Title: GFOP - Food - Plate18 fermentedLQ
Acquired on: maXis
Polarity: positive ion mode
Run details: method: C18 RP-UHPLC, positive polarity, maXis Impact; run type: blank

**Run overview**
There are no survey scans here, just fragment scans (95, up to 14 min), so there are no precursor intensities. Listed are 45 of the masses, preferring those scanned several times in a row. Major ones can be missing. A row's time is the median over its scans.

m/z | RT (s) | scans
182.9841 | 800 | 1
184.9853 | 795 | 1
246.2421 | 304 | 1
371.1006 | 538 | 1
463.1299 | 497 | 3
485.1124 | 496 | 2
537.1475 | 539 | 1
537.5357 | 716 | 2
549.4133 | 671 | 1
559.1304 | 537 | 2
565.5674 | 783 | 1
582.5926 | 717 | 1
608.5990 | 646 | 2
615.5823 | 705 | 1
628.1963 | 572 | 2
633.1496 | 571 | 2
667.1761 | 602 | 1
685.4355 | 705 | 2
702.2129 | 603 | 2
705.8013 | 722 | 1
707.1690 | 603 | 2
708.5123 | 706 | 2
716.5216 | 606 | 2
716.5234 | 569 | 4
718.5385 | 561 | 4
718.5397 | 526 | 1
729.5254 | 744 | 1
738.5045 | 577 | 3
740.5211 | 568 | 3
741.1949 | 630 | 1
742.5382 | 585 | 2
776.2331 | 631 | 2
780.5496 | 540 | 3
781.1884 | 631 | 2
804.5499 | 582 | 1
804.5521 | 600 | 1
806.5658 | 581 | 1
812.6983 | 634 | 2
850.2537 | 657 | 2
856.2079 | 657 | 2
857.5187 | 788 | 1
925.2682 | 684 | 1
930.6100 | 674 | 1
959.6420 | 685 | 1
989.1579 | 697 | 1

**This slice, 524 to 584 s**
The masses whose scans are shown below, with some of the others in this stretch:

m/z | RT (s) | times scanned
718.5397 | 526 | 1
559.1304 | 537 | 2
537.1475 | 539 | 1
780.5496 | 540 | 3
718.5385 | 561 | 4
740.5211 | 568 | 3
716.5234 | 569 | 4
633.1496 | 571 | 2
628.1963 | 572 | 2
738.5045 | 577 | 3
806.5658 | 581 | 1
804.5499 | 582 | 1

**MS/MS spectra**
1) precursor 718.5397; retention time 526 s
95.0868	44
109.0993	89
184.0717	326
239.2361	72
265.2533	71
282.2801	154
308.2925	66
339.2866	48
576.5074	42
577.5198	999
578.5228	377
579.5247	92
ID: The ion is C39H77NO8P+.
Annotated peaks:
- 239.2361 C16H31O+
- 265.2533 C18H33O+
- 282.2801 C18H36NO+
- 577.5198 C37H69O4+ (loss of C2H8NO4P)

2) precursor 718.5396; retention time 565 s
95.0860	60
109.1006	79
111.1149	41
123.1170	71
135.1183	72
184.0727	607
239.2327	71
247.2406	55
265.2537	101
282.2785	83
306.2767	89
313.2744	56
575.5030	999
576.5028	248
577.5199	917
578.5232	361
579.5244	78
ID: The ion is C39H77NO8P+. Likely class: Glycerophospholipids.
Annotated peaks:
- 95.0860 C7H11+
- 109.1006 C8H13+
- 123.1170 C9H15+
- 184.0727 C5H15NO4P+
- 247.2406 C18H31+
- 265.2537 C18H33O+
- 282.2785 C18H36NO+
- 313.2744 C19H37O3+
- 575.5030 C37H67O4+
- 577.5199 C37H69O4+ (loss of C2H8NO4P)

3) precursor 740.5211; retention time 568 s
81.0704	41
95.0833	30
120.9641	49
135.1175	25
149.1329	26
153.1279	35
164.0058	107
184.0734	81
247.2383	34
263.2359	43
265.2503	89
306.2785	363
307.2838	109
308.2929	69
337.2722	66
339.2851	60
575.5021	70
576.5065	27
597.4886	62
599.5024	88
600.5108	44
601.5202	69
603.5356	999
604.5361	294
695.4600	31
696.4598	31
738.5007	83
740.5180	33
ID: The ion is C39H76NNaO8P+. Likely class: Glycerophospholipids. Another ion of the same compound would help confirm this.
Annotated peaks:
- 81.0704 C6H9+
- 265.2503 C16H34NaO+
- 339.2851 C19H40NaO3+
- 599.5024 C37H68NaO4+ (loss of C2H8NO4P)
- 740.5180 C39H76NNaO8P+ (precursor)

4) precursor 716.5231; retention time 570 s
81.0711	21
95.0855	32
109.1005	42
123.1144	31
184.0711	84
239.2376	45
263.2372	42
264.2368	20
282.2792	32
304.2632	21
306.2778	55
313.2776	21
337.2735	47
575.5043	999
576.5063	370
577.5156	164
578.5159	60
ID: The ion is C39H75NO8P+. Likely class: Glycerophospholipids.
Annotated peaks:
- 109.1005 C8H13+
- 239.2376 C16H31O+
- 263.2372 C18H31O+
- 306.2778 C20H36NO+
- 337.2735 C21H37O3+
- 575.5043 C37H67O4+ (loss of C2H8NO4P)
- 577.5156 C37H69O4+ (loss of C2H6NO4P)
- 578.5159 C36H68NO4+ (loss of C3H7O4P)

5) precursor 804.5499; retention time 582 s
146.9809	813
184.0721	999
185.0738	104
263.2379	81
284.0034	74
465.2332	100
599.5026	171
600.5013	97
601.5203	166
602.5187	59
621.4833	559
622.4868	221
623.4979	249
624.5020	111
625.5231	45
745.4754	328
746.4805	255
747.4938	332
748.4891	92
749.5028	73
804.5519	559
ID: The ion is C44H80NNaO8P+. Likely class: Glycerophospholipids.
Annotated peaks:
- 146.9809 C2H5NaO4P+
- 263.2379 C18H31O+
- 600.5013 C38H66NO4+
- 625.5231 C41H69O4+
- 745.4754 C41H71NaO8P+ (loss of C3H9N)
- 747.4938 C41H73NaO8P+ (loss of C3H7N)
- 748.4891 C40H72NNaO8P+ (loss of C4H8)
- 804.5519 C44H80NNaO8P+ (precursor)

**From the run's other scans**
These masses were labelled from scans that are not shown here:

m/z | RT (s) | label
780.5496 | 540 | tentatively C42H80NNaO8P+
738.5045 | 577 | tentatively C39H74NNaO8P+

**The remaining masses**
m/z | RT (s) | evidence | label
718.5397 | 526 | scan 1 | C39H77NO8P+
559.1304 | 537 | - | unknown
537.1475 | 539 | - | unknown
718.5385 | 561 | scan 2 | C39H77NO8P+
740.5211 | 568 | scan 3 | probably C39H76NNaO8P+
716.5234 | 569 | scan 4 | C39H75NO8P+
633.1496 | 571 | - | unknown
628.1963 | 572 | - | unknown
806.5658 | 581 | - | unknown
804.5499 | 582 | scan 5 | C44H80NNaO8P+